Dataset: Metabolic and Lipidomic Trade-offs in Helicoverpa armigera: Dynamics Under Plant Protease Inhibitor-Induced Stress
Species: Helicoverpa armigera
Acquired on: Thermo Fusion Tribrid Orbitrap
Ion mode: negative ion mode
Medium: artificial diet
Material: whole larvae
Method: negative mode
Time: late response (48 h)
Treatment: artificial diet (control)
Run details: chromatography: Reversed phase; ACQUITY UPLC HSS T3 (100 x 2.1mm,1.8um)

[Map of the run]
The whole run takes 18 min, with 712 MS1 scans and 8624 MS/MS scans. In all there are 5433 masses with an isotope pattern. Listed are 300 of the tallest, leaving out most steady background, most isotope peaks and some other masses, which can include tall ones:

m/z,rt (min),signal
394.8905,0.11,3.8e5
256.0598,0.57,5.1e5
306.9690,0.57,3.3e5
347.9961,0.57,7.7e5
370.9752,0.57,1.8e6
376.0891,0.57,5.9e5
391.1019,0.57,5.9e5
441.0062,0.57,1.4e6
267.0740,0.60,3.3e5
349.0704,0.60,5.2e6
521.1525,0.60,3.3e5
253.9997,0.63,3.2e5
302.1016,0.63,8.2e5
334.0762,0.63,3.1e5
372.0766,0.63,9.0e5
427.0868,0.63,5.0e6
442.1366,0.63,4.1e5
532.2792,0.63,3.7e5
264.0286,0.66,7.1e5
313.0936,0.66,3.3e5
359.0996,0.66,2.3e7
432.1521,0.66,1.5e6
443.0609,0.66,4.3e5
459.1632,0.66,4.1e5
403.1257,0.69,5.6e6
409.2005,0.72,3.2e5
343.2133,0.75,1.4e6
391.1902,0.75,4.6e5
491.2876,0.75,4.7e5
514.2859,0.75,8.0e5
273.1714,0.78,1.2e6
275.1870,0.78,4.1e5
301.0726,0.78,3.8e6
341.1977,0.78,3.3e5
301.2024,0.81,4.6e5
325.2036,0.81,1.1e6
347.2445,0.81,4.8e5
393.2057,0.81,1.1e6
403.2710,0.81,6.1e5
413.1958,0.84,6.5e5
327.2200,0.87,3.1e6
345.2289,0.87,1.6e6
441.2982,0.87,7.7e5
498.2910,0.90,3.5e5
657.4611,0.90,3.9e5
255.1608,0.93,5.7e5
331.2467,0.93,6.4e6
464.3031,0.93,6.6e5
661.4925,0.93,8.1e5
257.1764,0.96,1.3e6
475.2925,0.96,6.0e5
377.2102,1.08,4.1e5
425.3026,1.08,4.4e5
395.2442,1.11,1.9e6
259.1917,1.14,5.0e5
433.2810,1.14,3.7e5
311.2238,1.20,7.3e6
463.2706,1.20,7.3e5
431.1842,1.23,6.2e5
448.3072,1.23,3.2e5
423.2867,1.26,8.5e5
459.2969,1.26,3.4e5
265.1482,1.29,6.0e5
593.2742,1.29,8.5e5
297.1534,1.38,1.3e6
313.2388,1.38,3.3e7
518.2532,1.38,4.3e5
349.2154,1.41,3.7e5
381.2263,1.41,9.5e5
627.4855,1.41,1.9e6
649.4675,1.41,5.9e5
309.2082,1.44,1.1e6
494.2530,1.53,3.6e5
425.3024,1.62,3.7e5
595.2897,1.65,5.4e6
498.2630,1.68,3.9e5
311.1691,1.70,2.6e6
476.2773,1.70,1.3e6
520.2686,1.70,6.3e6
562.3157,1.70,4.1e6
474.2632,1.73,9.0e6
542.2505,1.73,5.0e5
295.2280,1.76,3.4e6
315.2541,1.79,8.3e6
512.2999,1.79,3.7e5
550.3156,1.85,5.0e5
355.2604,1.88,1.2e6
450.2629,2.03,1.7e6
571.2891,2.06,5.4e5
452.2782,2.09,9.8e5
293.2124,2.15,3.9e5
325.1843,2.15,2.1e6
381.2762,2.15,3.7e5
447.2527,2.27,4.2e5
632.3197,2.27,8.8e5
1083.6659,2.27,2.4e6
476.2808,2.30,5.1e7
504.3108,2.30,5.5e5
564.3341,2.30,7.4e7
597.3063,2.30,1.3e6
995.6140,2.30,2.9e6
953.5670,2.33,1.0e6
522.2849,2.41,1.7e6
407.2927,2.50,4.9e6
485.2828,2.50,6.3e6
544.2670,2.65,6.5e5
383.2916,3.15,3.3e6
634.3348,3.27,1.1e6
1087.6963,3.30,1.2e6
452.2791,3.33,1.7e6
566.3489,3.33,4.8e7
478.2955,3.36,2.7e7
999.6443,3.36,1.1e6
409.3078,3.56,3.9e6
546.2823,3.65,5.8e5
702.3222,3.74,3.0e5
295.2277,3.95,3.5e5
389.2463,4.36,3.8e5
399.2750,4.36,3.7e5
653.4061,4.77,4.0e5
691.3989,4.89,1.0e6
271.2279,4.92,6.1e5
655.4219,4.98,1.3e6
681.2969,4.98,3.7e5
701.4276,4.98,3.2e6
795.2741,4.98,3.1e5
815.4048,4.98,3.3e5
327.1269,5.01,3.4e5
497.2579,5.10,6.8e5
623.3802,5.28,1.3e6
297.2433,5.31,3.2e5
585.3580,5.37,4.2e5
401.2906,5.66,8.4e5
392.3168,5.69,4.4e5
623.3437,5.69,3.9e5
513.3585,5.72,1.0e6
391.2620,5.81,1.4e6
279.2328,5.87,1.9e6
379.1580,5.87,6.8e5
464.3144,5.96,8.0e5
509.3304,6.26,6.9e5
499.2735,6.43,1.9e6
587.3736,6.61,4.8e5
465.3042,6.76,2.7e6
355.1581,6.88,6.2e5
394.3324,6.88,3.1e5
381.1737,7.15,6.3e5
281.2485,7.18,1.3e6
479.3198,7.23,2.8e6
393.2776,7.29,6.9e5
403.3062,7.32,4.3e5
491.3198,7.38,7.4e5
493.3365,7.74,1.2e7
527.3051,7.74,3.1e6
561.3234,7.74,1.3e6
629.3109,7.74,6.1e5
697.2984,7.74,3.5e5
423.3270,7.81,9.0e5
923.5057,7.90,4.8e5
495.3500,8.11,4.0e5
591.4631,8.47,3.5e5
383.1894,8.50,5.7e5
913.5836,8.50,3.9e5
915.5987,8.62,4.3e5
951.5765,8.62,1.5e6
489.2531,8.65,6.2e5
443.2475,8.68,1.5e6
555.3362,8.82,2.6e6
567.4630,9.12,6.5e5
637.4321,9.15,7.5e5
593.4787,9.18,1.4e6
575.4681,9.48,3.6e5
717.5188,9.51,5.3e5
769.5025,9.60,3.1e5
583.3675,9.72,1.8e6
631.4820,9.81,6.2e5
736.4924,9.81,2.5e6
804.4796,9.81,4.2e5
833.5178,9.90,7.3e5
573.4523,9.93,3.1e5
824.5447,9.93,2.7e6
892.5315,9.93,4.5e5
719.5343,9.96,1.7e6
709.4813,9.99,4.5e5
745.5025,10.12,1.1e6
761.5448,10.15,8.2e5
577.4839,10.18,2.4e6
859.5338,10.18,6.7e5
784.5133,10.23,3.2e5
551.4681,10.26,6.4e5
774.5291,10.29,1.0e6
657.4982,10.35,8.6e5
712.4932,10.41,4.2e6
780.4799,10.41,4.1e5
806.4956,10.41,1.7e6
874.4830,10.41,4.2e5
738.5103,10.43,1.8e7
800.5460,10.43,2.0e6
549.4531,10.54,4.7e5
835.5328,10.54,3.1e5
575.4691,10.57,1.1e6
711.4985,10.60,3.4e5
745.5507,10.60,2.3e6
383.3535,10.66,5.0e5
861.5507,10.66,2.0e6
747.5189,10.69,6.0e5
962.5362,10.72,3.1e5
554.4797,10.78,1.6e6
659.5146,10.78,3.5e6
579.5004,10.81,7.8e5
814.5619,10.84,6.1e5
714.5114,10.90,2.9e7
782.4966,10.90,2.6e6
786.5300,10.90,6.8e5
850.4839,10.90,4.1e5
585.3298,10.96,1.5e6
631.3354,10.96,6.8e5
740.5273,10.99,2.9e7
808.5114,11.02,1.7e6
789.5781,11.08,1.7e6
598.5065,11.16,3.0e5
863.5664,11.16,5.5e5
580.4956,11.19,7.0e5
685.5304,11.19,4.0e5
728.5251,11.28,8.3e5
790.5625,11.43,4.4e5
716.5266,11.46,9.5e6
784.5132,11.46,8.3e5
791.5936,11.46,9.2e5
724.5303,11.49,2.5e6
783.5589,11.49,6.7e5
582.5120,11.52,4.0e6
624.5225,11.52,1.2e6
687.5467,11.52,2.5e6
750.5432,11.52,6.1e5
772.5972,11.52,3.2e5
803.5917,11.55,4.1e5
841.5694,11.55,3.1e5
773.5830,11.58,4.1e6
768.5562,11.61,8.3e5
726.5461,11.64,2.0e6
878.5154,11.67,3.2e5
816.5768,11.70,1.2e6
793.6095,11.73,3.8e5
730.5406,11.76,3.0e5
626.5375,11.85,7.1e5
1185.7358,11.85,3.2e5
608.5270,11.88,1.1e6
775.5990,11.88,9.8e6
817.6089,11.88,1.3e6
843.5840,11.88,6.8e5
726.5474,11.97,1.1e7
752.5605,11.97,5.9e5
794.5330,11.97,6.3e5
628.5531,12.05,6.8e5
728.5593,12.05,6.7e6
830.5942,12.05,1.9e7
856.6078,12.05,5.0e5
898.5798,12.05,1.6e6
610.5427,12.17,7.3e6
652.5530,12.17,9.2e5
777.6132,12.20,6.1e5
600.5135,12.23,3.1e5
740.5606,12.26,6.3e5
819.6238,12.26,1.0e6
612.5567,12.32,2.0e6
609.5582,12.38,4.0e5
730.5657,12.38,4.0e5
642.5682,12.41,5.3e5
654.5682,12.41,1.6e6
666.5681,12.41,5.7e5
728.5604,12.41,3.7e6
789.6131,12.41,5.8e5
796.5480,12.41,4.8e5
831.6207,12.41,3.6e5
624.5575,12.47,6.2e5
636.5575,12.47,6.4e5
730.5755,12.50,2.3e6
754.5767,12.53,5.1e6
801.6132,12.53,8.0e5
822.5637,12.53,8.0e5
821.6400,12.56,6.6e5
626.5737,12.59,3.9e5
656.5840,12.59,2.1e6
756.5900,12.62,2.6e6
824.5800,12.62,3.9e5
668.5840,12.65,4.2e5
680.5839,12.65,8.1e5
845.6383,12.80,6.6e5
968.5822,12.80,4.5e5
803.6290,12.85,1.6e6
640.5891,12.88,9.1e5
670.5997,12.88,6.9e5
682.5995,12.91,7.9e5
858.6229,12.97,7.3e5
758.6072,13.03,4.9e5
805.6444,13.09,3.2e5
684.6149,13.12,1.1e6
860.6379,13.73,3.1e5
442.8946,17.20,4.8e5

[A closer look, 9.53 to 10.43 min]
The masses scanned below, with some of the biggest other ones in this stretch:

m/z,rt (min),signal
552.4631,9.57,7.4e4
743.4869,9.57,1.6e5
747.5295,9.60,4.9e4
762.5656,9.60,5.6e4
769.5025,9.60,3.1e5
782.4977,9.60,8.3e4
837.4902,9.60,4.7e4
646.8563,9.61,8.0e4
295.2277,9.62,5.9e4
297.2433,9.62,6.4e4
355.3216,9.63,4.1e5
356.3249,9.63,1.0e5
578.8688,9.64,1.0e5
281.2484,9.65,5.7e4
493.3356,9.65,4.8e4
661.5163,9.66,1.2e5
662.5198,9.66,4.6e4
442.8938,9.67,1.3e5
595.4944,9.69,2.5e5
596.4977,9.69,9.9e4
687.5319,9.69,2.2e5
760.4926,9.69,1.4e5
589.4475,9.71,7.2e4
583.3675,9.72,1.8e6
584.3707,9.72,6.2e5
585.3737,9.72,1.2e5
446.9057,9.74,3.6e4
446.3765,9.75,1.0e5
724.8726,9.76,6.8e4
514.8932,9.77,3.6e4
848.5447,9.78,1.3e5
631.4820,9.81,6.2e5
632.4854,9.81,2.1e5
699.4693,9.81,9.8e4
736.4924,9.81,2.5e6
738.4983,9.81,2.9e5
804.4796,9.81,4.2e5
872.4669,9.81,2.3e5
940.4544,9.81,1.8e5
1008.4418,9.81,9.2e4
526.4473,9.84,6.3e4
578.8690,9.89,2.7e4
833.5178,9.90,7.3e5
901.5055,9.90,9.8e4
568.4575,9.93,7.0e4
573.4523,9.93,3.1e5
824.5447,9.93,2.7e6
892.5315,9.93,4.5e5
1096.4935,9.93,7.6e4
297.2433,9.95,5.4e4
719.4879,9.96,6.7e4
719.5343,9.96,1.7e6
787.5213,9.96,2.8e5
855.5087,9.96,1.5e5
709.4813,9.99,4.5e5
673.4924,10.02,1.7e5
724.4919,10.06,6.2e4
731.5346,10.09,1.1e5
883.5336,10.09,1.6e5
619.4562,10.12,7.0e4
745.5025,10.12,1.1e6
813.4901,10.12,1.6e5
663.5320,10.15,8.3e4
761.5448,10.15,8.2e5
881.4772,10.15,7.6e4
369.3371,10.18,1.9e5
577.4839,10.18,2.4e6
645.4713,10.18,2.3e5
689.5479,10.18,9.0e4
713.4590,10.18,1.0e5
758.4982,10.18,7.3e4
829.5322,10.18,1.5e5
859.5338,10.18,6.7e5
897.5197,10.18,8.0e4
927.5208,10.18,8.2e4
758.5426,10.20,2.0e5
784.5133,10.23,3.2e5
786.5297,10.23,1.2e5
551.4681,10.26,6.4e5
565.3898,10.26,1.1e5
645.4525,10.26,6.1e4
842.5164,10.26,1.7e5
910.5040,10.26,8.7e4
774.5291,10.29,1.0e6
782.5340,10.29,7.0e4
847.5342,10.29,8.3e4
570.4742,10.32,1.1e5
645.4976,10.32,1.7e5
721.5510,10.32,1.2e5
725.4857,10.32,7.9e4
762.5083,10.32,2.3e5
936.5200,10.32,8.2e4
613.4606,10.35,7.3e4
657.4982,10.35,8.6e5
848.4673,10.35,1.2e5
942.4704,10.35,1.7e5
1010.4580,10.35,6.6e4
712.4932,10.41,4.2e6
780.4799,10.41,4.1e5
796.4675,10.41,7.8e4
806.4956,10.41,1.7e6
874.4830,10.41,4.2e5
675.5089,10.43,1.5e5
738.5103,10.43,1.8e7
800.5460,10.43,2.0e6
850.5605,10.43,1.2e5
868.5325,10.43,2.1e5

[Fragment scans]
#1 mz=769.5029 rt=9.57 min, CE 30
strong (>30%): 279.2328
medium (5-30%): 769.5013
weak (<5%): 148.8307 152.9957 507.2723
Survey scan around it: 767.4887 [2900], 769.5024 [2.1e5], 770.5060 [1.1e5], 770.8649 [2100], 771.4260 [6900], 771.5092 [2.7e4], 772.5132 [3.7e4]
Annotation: Lipid: PG 18:2_18:2 (C42H75O10P, [M-H]-).
Annotated peaks: m/z 279.2328 C18H31O2-; m/z 769.5013 precursor

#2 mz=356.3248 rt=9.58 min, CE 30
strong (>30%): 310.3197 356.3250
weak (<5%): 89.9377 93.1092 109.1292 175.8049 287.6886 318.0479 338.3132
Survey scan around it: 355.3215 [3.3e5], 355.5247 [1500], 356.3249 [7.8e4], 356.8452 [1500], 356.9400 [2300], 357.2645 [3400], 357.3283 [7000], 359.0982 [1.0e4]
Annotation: The ion is C22H43O3-. What was isolated is the M+1 isotope of that ion.

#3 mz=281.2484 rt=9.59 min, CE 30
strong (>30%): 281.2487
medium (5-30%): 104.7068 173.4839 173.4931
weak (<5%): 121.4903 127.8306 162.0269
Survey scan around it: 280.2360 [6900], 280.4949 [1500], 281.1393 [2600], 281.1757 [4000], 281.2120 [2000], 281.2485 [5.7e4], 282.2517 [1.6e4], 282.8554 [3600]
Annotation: The ion is C18H33O2-. This scan alone may not settle the call.

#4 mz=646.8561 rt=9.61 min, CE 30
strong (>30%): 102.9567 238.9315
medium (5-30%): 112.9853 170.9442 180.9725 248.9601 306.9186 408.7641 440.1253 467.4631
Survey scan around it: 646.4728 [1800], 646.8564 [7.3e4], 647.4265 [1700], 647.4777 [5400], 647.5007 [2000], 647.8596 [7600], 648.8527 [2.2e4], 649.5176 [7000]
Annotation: Likely inorganic or metal-containing ion. (p = 0.80)

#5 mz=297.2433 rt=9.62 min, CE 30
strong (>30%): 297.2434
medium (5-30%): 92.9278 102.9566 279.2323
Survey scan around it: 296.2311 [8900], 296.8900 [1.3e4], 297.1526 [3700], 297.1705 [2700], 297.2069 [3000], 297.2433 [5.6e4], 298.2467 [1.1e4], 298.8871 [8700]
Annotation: The ion is C18H33O3-.

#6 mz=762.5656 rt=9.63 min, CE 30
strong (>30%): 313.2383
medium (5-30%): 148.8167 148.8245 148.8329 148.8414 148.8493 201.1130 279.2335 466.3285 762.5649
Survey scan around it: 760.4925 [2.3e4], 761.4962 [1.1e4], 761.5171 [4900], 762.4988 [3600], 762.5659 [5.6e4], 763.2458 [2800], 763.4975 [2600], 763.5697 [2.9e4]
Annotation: Tentatively the lipid PE O-34:1 (C39H78NO7P, [M+CH3COO]-). (p = 0.51).
Annotated peaks: m/z 201.1130 C10H17O4-; m/z 279.2335 C18H31O2-; m/z 313.2383 C18H33O4-; m/z 466.3285 C23H49NO6P-; m/z 762.5649 precursor

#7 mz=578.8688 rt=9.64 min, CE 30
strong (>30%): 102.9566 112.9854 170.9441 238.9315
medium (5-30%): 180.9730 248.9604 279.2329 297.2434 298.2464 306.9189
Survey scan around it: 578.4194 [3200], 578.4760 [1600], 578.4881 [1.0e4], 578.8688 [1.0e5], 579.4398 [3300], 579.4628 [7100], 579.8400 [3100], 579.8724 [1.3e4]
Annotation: Likely inorganic or metal-containing ion. (p = 0.80)

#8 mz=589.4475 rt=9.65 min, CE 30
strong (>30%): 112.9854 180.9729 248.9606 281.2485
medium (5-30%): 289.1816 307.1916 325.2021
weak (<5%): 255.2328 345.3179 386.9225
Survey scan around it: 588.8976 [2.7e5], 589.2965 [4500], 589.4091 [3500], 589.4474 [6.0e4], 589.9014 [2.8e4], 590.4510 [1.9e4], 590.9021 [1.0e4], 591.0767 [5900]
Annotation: Ion formula probably C36H61O6-. This scan alone may not settle the call. Much of the strong signal is not assigned to this ion. The spectrum may be mixed.

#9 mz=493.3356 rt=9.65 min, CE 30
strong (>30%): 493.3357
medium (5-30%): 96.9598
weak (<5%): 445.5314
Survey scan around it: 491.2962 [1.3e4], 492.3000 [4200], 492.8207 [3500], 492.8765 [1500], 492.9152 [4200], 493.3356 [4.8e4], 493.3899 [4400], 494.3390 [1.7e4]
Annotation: Tentatively beta-Sitosteryl sulfate, CCC(CCC(C)C1CCC2C3CC=C4CC(OS(=O)(=O)O)CCC4(C)C3CCC12C)C(C)C or a related isomer (C29H50O4S, [M-H]-). This scan alone may not settle the call. (p = 0.69).
Annotated peaks: m/z 96.9598 HO4S-; m/z 493.3357 precursor
Candidates for C29H50O4S [M-H]-, with the chance of each: 0.25 beta-Sitosteryl sulfate, CCC(CCC(C)C1CCC2C3CC=C4CC(OS(=O)(=O)O)CCC4(C)C3CCC12C)C(C)C; 0.06 CCC(CCC(C)C1CCC2C3=CCC4CC(OS(=O)(=O)O)CCC4(C)C3CCC21C)C(C)C; 0.04 CC(C)CCCC(C)C1CCC2(C)C3CC=C4CC(OS(=O)(=O)O)CCC4(C)C3(C)CCC12C; 0.03 CCC(CCC(C)C1CCC2C3C=CC4CC(OS(=O)(=O)O)CCC4(C)C3CCC12C)C(C)C; 0.62 other

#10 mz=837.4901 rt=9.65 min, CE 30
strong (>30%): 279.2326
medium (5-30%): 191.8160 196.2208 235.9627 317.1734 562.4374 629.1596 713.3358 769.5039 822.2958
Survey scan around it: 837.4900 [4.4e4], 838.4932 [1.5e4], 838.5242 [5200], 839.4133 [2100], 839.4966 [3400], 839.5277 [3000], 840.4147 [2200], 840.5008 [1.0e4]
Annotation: Elutes with scan 1, and the two masses fit one molecule, C42H75O10P, as [M-H]- there and [M-H+HCOONa]- here. That would make the ion C43H75NaO12P-.
Annotated peaks: m/z 279.2326 C18H31O2-

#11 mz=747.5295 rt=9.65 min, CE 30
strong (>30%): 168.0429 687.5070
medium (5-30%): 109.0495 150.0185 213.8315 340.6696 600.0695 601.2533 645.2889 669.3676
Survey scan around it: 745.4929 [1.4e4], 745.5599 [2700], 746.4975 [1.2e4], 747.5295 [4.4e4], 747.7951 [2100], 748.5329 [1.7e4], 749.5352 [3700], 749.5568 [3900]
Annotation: Ion formula probably C39H76N2O9P-. (p = 0.60).
Annotated peaks: m/z 168.0429 C4H11NO4P-; m/z 687.5070 C37H72N2O7P- loss of C2H4O2

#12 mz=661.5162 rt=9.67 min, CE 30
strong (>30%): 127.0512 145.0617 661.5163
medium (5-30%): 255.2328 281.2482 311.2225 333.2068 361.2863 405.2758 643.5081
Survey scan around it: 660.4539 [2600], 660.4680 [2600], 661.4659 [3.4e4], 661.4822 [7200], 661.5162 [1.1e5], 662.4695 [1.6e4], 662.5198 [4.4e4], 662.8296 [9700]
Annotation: Likely formula C39H70N2O6 ([M-H]-, ion C39H69N2O6-). (p = 0.71).
Annotated peaks: m/z 127.0512 C5H7N2O2-; m/z 145.0617 C5H9N2O3-; m/z 255.2328 C16H31O2-; m/z 281.2482 C18H33O2-; m/z 311.2225 C18H31O4-; m/z 333.2068 C20H29O4-; m/z 361.2863 C22H37N2O2-; m/z 405.2758 C23H37N2O4-; m/z 643.5081 C39H67N2O5- loss of H2O; m/z 661.5163 precursor
Candidates for C39H70N2O6 [M-H]-, with the chance of each: 0.12 CCCCCC=CCC=CC(CCCCCCC(=O)NC(CCC(N)=O)C(=O)O)OC(=O)CCCCCCCCCCCCCCC (in silico); 0.06 CCCCCCCCCCCCCCCC(=O)OC(C)CCCC=CCC=CCCCCCCCC(=O)NC(CCC(N)=O)C(=O)O (in silico); 0.82 other

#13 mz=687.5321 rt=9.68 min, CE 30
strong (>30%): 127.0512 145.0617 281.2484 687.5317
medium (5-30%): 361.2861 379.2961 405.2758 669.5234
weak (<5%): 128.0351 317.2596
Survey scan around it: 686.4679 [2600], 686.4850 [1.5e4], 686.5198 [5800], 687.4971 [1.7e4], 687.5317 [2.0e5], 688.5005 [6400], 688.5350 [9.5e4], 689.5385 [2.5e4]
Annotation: Ion formula probably C41H71N2O6-. (p = 0.89). Likely class: Carboxylic acids and derivatives.
Annotated peaks: m/z 127.0512 C5H7N2O2-; m/z 128.0351 C5H6NO3-; m/z 145.0617 C5H9N2O3-; m/z 281.2484 C18H33O2-; m/z 317.2596 C20H33N2O-; m/z 361.2861 C22H37N2O2-; m/z 379.2961 C22H39N2O3-; m/z 405.2758 C23H37N2O4-; m/z 669.5234 C41H69N2O5- loss of H2O; m/z 687.5317 precursor

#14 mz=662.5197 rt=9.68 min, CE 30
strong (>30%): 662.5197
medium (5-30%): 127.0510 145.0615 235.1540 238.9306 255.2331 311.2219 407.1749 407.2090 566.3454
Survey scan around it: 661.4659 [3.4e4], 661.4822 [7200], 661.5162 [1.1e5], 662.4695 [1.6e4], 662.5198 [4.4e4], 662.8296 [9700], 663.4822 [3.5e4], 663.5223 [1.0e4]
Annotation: Ion formula probably C39H69N2O6-. What was isolated is the M+1 isotope of that ion. (p = 0.73)

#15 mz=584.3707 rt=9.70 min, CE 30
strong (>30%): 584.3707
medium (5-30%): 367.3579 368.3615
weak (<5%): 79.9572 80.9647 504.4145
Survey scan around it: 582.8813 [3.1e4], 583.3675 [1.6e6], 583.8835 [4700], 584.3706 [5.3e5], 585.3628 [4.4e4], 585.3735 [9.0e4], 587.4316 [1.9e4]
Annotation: Ion formula probably C32H55O7S-. What was isolated is the M+1 isotope of that ion.

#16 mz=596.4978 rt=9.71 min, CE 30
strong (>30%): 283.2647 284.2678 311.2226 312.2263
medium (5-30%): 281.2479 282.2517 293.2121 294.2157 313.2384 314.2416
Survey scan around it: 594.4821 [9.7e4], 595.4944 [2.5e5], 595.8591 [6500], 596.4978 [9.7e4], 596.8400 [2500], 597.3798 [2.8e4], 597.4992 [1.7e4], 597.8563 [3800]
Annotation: Likely formula C36H68O6 ([M-H]-, ion C36H67O6-). What was isolated is the M+1 isotope of that ion. (p = 0.86)

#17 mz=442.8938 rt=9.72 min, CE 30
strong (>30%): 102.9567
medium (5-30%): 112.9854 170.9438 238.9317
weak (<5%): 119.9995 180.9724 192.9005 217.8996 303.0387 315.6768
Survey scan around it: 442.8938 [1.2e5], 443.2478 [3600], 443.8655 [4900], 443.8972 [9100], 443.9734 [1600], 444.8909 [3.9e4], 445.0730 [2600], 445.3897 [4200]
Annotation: Likely inorganic or metal-containing ion. (p = 0.80)

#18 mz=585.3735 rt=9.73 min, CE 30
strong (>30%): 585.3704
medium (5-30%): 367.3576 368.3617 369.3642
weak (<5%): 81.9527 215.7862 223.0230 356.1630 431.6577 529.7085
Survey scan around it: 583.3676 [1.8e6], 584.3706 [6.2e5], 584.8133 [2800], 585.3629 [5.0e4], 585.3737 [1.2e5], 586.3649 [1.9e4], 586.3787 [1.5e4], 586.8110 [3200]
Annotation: Ion formula probably C32H55O7S-. What was isolated is the M+2 isotope of that ion. (p = 0.68)

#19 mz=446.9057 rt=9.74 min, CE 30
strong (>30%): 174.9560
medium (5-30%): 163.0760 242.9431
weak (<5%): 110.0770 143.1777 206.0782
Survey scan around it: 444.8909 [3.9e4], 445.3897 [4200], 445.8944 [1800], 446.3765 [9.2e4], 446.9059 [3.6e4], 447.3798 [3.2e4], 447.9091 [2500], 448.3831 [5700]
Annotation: Likely inorganic or metal-containing ion. (p = 0.65) The spectrum may be mixed.

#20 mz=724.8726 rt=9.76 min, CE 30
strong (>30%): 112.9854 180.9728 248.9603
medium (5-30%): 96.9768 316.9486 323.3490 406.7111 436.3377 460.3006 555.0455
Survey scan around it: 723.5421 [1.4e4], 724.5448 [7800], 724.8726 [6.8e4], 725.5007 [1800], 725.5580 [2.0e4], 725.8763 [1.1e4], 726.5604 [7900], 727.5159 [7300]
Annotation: Likely salt cluster ion: C11H7O18F6Na8-. (p = 0.87)

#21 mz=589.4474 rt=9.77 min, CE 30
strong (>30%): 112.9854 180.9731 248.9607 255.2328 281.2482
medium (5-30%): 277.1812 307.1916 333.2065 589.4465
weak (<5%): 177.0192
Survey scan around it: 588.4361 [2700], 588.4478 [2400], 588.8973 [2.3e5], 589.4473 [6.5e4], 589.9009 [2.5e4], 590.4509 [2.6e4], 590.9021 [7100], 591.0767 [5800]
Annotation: Ion formula probably C36H61O6-. This scan alone may not settle the call. Much of the strong signal is not assigned to this ion. The spectrum may be mixed.

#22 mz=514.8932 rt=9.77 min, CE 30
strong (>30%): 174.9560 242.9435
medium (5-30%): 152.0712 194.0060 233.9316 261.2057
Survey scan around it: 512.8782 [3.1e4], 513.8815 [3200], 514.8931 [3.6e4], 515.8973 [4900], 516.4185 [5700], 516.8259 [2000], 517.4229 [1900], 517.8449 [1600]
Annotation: Likely inorganic or metal-containing ion. (p = 0.65)

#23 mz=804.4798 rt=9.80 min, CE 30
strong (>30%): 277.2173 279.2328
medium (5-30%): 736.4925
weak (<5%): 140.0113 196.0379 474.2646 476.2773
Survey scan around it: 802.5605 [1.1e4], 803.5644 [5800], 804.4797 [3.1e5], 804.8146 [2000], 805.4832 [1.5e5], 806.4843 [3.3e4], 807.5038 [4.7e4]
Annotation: Likely the lipid PE 36:5 (C41H72NO8P, [M-H+HCOONa]-). This ion alone may not settle the call. (p = 0.90).
Annotated peaks: m/z 277.2173 C18H29O2-; m/z 279.2328 C18H31O2-

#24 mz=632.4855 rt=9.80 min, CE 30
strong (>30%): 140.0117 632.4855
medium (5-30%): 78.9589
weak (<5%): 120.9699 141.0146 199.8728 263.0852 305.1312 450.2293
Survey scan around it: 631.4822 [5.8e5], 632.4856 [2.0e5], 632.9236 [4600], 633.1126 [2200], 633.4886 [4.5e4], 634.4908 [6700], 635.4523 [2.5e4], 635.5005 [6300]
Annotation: Likely the lipid PE-Cer 32:1;O2 (C34H69N2O6P, [M-H]-). What was isolated is the M+1 isotope of that ion. (p = 0.86)

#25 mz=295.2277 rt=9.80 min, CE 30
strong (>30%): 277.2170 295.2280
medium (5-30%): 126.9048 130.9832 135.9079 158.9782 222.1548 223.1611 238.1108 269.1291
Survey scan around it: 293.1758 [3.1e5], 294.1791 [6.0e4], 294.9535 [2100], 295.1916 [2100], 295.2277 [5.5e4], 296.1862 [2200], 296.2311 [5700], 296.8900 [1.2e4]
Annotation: The ion is C18H31O3-. May be an in-source fragment.

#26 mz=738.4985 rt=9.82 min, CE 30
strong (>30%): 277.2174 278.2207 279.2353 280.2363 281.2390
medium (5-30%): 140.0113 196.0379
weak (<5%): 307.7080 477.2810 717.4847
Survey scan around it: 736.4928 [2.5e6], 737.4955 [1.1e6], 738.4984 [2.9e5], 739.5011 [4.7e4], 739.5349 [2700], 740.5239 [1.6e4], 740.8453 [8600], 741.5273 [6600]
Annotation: The ion is C41H71NO8P-. What was isolated is the M+2 isotope of that ion.

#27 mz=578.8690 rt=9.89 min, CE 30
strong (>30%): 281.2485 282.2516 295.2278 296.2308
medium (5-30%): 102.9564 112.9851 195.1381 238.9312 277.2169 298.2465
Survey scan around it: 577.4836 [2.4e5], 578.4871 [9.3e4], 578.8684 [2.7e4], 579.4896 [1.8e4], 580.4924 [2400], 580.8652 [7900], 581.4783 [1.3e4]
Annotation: Likely inorganic or metal-containing ion. This scan alone may not settle the call. (p = 0.78) The spectrum may be mixed.

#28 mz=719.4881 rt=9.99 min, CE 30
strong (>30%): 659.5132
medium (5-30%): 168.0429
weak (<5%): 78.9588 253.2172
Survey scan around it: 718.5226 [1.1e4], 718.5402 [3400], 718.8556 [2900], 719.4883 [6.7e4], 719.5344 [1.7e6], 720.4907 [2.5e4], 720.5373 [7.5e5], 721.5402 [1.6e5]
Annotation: Candidate ion formulas, none certain: C38H72O10P-, score 0.74. Top candidate: [M-H]- of C38H73O10P. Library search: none. The spectrum may be mixed.

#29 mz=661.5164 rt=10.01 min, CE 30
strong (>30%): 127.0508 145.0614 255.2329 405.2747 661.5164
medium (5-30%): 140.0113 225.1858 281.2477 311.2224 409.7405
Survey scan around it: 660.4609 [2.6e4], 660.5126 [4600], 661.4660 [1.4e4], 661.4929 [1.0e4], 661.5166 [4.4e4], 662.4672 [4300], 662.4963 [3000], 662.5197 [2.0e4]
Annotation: Likely formula C39H70N2O6 ([M-H]-, ion C39H69N2O6-). (p = 0.91). Likely class: Carboxylic acids and derivatives.
Annotated peaks: m/z 127.0508 C5H7N2O2-; m/z 140.0113 C6H4O4-•; m/z 145.0614 C5H9N2O3-; m/z 225.1858 C14H25O2-; m/z 255.2329 C16H31O2-; m/z 281.2477 C18H33O2-; m/z 311.2224 C18H31O4-; m/z 405.2747 C23H37N2O4-; m/z 661.5164 precursor
Candidates for C39H70N2O6 [M-H]-, with the chance of each: 0.20 CCCCCC=CCC=CC(CCCCCCC(=O)NC(CCC(N)=O)C(=O)O)OC(=O)CCCCCCCCCCCCCCC (in silico); 0.80 other

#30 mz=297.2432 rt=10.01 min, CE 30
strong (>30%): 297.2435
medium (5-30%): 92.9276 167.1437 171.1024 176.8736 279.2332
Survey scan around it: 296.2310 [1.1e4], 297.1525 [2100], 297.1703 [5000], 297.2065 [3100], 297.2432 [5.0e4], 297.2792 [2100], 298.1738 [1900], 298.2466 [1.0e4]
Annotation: The ion is C18H33O3-. May be an in-source fragment. (p = 1.00).
Annotated peaks: m/z 167.1437 C11H19O-; m/z 171.1024 C9H15O3-; m/z 279.2332 C18H31O2- loss of H2O; m/z 297.2435 precursor

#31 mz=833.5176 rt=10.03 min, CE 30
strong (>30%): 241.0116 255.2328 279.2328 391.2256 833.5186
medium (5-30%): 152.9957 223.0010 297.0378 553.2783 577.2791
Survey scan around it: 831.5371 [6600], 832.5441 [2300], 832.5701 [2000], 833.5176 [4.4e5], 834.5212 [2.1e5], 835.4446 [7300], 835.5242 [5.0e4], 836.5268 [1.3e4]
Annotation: Fragments are those of a phosphatidylinositol. Mass fits PI 16:0_18:2, C43H79O13P, as [M-H]-.
Annotated peaks: m/z 152.9957 C3H6O5P-; m/z 223.0010 C6H8O7P-; m/z 241.0116 C6H10O8P-; m/z 255.2328 C16H31O2-; m/z 279.2328 C18H31O2-; m/z 297.0378 C9H14O9P-; m/z 553.2783 C25H46O11P-; m/z 577.2791 C27H46O11P-; m/z 833.5186 precursor

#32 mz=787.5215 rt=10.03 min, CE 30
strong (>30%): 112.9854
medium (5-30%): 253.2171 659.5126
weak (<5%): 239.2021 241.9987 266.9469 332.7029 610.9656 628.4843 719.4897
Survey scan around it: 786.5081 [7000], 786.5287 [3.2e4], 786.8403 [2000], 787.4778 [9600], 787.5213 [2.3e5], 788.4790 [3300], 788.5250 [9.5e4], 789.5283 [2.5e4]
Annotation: The ion is C39H77N2NaO10P-. This ion alone may not settle the call. (p = 0.95).
Annotated peaks: m/z 112.9854 C2H2NaO4-; m/z 253.2171 C16H29O2-

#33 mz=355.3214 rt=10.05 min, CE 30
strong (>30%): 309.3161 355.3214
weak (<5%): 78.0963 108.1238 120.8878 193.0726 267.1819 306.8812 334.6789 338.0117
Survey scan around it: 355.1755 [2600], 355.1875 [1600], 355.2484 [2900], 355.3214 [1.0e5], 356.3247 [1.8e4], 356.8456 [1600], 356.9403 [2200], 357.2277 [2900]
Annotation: The ion is C22H43O3-. (p = 0.96). Likely class: Fatty Acyls.
Annotated peaks: m/z 309.3161 C21H41O- loss of CH2O2; m/z 355.3214 precursor

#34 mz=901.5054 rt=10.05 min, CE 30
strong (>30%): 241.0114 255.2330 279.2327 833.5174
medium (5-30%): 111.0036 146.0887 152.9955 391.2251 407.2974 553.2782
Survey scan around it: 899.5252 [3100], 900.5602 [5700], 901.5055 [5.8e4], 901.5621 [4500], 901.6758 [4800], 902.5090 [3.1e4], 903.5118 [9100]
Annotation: Appears at about the same time as scan 31, and together they fit one molecule, C43H79O13P, as [M-H]- there and [M-H+HCOONa]- here. So this ion is probably C44H79NaO15P-.
Annotated peaks: m/z 255.2330 C16H31O2-; m/z 279.2327 C18H31O2-; m/z 407.2974 C28H39O2-

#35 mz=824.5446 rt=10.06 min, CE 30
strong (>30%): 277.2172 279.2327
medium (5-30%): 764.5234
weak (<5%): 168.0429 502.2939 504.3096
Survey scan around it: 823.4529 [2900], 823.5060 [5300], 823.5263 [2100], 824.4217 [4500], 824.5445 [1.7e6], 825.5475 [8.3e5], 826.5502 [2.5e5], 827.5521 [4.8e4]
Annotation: [M+HCOO]- of PC 18:2_18:3, C44H78NO8P (rule-based lipid annotation).
Annotated peaks: m/z 277.2172 C18H29O2-; m/z 279.2327 C18H31O2-; m/z 764.5234 C43H75NO8P- loss of C2H4O2

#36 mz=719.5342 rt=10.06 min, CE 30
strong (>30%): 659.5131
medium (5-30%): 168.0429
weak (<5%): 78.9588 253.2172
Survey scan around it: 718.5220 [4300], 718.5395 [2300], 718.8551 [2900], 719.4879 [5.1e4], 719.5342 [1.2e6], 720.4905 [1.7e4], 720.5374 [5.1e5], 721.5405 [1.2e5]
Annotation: Lipid: SM 32:1;O2 (C37H75N2O6P, [M+HCOO]-). Only the total of carbons and double bonds is known.
Annotated peaks: m/z 168.0429 C4H11NO4P-; m/z 659.5131 C36H72N2O6P- loss of C2H4O2

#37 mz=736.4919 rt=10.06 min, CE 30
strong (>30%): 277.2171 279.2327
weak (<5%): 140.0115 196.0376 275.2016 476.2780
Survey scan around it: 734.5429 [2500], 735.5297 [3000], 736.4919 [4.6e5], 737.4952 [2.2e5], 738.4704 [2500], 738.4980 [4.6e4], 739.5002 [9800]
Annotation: This mass peaks at the same time as that of scan 23, and together they fit one molecule, C41H72NO8P, as [M-H+HCOONa]- there and [M-H]- here. PE 18:2_18:3, C41H72NO8P, [M-H]-; phosphatidylethanolamine by its class-specific fragments.
Annotated peaks: m/z 277.2171 C18H29O2-; m/z 279.2327 C18H31O2-

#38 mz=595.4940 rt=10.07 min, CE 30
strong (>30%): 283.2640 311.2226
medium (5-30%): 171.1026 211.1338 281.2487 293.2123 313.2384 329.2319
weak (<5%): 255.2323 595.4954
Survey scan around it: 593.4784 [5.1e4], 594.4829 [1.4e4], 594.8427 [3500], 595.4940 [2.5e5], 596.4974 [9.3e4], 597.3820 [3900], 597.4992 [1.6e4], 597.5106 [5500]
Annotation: The ion is C36H67O6-. (p = 0.99).
Annotated peaks: m/z 171.1026 C9H15O3-; m/z 211.1338 C12H19O3-; m/z 281.2487 C18H33O2-; m/z 283.2640 C18H35O2-; m/z 293.2123 C18H29O3-; m/z 311.2226 C18H31O4-; m/z 313.2384 C18H33O4-; m/z 329.2319 C18H33O5-; m/z 595.4954 precursor

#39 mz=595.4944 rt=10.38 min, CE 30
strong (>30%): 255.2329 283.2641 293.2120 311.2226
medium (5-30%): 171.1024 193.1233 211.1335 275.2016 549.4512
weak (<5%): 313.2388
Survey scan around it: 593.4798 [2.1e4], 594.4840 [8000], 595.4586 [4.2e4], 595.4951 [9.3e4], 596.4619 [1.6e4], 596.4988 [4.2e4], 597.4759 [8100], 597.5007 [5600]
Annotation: The ion is C36H67O6-. (p = 0.99). Likely class: Fatty Acyls.
Annotated peaks: m/z 171.1024 C9H15O3-; m/z 193.1233 C12H17O2-; m/z 211.1335 C12H19O3-; m/z 255.2329 C16H31O2-; m/z 275.2016 C18H27O2-; m/z 283.2641 C18H35O2-; m/z 293.2120 C18H29O3-; m/z 311.2226 C18H31O4-; m/z 313.2388 C18H33O4-; m/z 549.4512 C34H61O5- loss of C2H6O

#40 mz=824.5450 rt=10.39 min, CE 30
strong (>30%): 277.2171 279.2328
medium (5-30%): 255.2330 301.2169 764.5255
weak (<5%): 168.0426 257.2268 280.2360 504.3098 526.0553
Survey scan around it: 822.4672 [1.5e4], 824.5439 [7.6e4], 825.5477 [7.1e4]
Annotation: [M+HCOO]- of PC 18:2_18:3, C44H78NO8P (rule-based lipid annotation).
Annotated peaks: m/z 255.2330 C16H31O2-; m/z 277.2171 C18H29O2-; m/z 279.2328 C18H31O2-; m/z 301.2169 C20H29O2-; m/z 504.3098 C25H47NO7P-; m/z 764.5255 C43H75NO8P- loss of C2H4O2

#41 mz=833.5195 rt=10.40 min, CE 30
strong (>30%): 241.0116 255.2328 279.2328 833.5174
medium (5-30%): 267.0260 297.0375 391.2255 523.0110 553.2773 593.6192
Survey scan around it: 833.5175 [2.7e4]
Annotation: PI 16:0_18:2, C43H79O13P, [M-H]-; phosphatidylinositol by its class-specific fragments.
Annotated peaks: m/z 241.0116 C6H10O8P-; m/z 255.2328 C16H31O2-; m/z 267.0260 C8H12O8P-; m/z 279.2328 C18H31O2-; m/z 297.0375 C9H14O9P-; m/z 553.2773 C25H46O11P-; m/z 833.5174 precursor

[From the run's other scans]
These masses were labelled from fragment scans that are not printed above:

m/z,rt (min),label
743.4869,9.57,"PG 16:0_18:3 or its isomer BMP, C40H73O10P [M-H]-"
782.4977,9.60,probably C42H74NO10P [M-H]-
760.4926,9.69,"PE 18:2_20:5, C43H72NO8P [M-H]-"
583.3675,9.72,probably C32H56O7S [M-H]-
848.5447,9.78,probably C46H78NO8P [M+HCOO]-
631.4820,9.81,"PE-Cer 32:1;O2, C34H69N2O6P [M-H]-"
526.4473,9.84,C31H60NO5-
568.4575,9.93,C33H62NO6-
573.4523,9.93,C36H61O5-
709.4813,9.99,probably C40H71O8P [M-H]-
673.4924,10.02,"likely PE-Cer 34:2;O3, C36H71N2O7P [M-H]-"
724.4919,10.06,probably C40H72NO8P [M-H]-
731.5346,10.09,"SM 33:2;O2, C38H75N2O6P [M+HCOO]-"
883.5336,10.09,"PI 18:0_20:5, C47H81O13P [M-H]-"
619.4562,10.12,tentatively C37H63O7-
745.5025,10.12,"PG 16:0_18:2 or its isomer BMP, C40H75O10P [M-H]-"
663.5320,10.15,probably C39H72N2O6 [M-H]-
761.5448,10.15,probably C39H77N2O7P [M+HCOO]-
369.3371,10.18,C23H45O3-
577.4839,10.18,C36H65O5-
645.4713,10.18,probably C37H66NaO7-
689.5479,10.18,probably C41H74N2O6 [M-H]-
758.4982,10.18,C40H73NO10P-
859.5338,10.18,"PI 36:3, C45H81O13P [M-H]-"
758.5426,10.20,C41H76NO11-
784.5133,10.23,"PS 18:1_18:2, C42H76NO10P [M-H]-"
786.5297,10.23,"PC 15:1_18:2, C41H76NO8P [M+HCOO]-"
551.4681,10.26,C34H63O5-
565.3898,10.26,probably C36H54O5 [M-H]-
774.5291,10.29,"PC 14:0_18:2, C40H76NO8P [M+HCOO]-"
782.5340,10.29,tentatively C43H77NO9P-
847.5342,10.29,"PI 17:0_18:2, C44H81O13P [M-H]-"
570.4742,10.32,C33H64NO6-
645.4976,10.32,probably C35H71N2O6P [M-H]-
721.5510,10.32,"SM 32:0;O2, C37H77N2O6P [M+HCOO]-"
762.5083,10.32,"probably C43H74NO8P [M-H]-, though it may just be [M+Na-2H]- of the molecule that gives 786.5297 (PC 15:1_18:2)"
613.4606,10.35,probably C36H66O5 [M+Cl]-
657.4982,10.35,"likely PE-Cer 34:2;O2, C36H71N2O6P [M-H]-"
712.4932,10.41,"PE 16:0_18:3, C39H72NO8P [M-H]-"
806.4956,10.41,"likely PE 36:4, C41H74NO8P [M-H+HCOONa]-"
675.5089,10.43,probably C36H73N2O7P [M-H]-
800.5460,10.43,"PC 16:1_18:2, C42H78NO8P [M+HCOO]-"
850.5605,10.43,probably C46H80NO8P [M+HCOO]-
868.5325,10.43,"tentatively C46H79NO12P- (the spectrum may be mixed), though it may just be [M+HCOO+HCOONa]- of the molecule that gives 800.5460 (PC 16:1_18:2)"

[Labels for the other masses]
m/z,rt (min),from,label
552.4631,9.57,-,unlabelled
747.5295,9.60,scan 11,tentatively C39H76N2O9P-
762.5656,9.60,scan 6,"tentatively PE O-34:1, C39H78NO7P [M+CH3COO]-"
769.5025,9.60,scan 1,"PG 18:2_18:2 or its isomer BMP, C42H75O10P [M-H]-"
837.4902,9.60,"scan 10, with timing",probably [M-H+HCOONa]- of the molecule that gives 769.5025 (PG 18:2_18:2 or its isomer BMP)
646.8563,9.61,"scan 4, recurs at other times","probably an inorganic or metal-containing ion (perhaps background, or a peak's tail)"
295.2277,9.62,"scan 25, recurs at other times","probably C18H31O3- (perhaps background, or a peak's tail)"
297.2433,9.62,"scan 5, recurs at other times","probably C18H33O3- (perhaps background, or a peak's tail)"
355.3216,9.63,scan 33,C22H43O3-
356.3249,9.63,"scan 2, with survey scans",probably an isotope peak of 355.3216
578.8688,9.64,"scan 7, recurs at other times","probably an inorganic or metal-containing ion (perhaps background, or a peak's tail)"
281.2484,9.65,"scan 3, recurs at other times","probably C18H33O2- (perhaps background, or a peak's tail)"
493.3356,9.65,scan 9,"tentatively beta-Sitosteryl sulfate or an isomer, C29H50O4S [M-H]-"
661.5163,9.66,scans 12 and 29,probably C39H70N2O6 [M-H]-
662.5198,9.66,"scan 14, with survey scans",probably an isotope peak of 661.5163
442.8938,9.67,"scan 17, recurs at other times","probably an inorganic or metal-containing ion (perhaps background, or a peak's tail)"
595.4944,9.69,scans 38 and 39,C36H67O6-
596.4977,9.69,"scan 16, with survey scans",probably an isotope peak of 595.4944
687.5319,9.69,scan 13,tentatively C41H71N2O6-
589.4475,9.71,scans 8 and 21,tentatively C36H61O6- (the spectrum may be mixed)
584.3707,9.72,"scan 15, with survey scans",probably an isotope peak of 583.3675
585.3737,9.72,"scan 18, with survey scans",probably an isotope peak of 583.3675
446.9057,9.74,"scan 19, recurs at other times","probably an inorganic or metal-containing ion (perhaps background, or a peak's tail)"
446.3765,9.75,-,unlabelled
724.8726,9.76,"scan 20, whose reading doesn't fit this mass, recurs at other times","unlabelled (perhaps background, or a peak's tail)"
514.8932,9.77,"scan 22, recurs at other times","probably an inorganic or metal-containing ion (perhaps background, or a peak's tail)"
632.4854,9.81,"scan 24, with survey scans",probably an isotope peak of 631.4820
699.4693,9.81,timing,probably [M-H+HCOONa]- of the molecule that gives 631.4820 (PE-Cer 32:1;O2)
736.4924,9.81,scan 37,"PE 18:2_18:3, C41H72NO8P [M-H]-"
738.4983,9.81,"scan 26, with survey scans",probably an isotope peak of 736.4924
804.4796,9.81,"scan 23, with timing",probably [M-H+HCOONa]- of the molecule that gives 736.4924 (PE 18:2_18:3)
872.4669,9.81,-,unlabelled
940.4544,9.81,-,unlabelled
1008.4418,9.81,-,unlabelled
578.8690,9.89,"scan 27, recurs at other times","probably an inorganic or metal-containing ion (perhaps background, or a peak's tail)"
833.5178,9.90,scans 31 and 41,"PI 16:0_18:2, C43H79O13P [M-H]-"
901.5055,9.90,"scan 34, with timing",probably [M-H+HCOONa]- of the molecule that gives 833.5178 (PI 16:0_18:2)
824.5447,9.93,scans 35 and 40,"PC 18:2_18:3, C44H78NO8P [M+HCOO]-"
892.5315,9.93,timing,probably [M+HCOO+HCOONa]- of the molecule that gives 824.5447 (PC 18:2_18:3)
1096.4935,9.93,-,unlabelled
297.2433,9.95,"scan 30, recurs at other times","C18H33O3- (perhaps background, or a peak's tail)"
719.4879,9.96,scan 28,unlabelled
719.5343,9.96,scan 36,"SM 32:1;O2, C37H75N2O6P [M+HCOO]-"
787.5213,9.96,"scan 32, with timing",probably [M+HCOO+HCOONa]- of the molecule that gives 719.5343 (SM 32:1;O2)
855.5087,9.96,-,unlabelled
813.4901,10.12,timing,probably [M-H+HCOONa]- of the molecule that gives 745.5025 (PG 16:0_18:2 or its isomer BMP)
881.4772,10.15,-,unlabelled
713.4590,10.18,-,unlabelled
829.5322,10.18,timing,probably [M+HCOO+HCOONa]- of the molecule that gives 761.5448 (C39H77N2O7P)
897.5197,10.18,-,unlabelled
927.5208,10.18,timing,probably [M-H+HCOONa]- of the molecule that gives 859.5338 (PI 36:3)
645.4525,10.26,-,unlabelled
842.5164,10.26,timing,probably [M+HCOO+HCOONa]- of the molecule that gives 774.5291 (PC 14:0_18:2)
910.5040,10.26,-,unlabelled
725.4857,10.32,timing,probably [M-H+HCOONa]- of the molecule that gives 657.4982 (likely PE-Cer 34:2;O2)
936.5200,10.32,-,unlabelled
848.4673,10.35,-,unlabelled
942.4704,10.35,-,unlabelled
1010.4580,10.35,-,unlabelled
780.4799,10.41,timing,probably [M-H+HCOONa]- of the molecule that gives 712.4932 (PE 16:0_18:3)
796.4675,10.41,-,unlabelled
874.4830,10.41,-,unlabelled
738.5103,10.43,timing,probably [M-H]- of the molecule that gives 806.4956 (likely PE 36:4)

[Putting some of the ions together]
- At 9.60 min, 2 masses probably come from one molecule, PG 18:2_18:2 or its isomer BMP (C42H75O10P): 769.5025 [M-H]- and 837.4902 [M-H+HCOONa]-.
- At 9.81 min, 2 masses probably come from one molecule, PE 18:2_18:3 (C41H72NO8P): 736.4924 [M-H]- and 804.4796 [M-H+HCOONa]-.
- At 9.81 min, 2 masses probably come from one molecule, PE-Cer 32:1;O2 (C34H69N2O6P): 631.4820 [M-H]- and 699.4693 [M-H+HCOONa]-.
- At 9.90 min, 2 masses probably come from one molecule, PI 16:0_18:2 (C43H79O13P): 833.5178 [M-H]- and 901.5055 [M-H+HCOONa]-.
- At 9.93 min, 2 masses probably come from one molecule, PC 18:2_18:3 (C44H78NO8P): 824.5447 [M+HCOO]- and 892.5315 [M+HCOO+HCOONa]-.
- At 9.96 min, 2 masses probably come from one molecule, SM 32:1;O2 (C37H75N2O6P): 719.5343 [M+HCOO]- and 787.5213 [M+HCOO+HCOONa]-.
- At 10.12 min, 2 masses probably come from one molecule, PG 16:0_18:2 or its isomer BMP (C40H75O10P): 745.5025 [M-H]- and 813.4901 [M-H+HCOONa]-.
- At 10.15 min, 2 masses probably come from one molecule, C39H77N2O7P: 761.5448 [M+HCOO]- and 829.5322 [M+HCOO+HCOONa]-.
- At 10.18 min, 2 masses probably come from one molecule, PI 36:3 (C45H81O13P): 859.5338 [M-H]- and 927.5208 [M-H+HCOONa]-.
- At 10.29 min, 2 masses probably come from one molecule, PC 14:0_18:2 (C40H76NO8P): 774.5291 [M+HCOO]- and 842.5164 [M+HCOO+HCOONa]-.
- At 10.35 min, 2 masses probably come from one molecule, likely PE-Cer 34:2;O2 (C36H71N2O6P): 657.4982 [M-H]- and 725.4857 [M-H+HCOONa]-.
- At 10.41 min, 2 masses probably come from one molecule, PE 16:0_18:3 (C39H72NO8P): 712.4932 [M-H]- and 780.4799 [M-H+HCOONa]-.
- At 10.41 min, 2 masses probably come from one molecule, likely PE 36:4 (C41H74NO8P): 806.4956 [M-H+HCOONa]- and 738.5103 [M-H]-.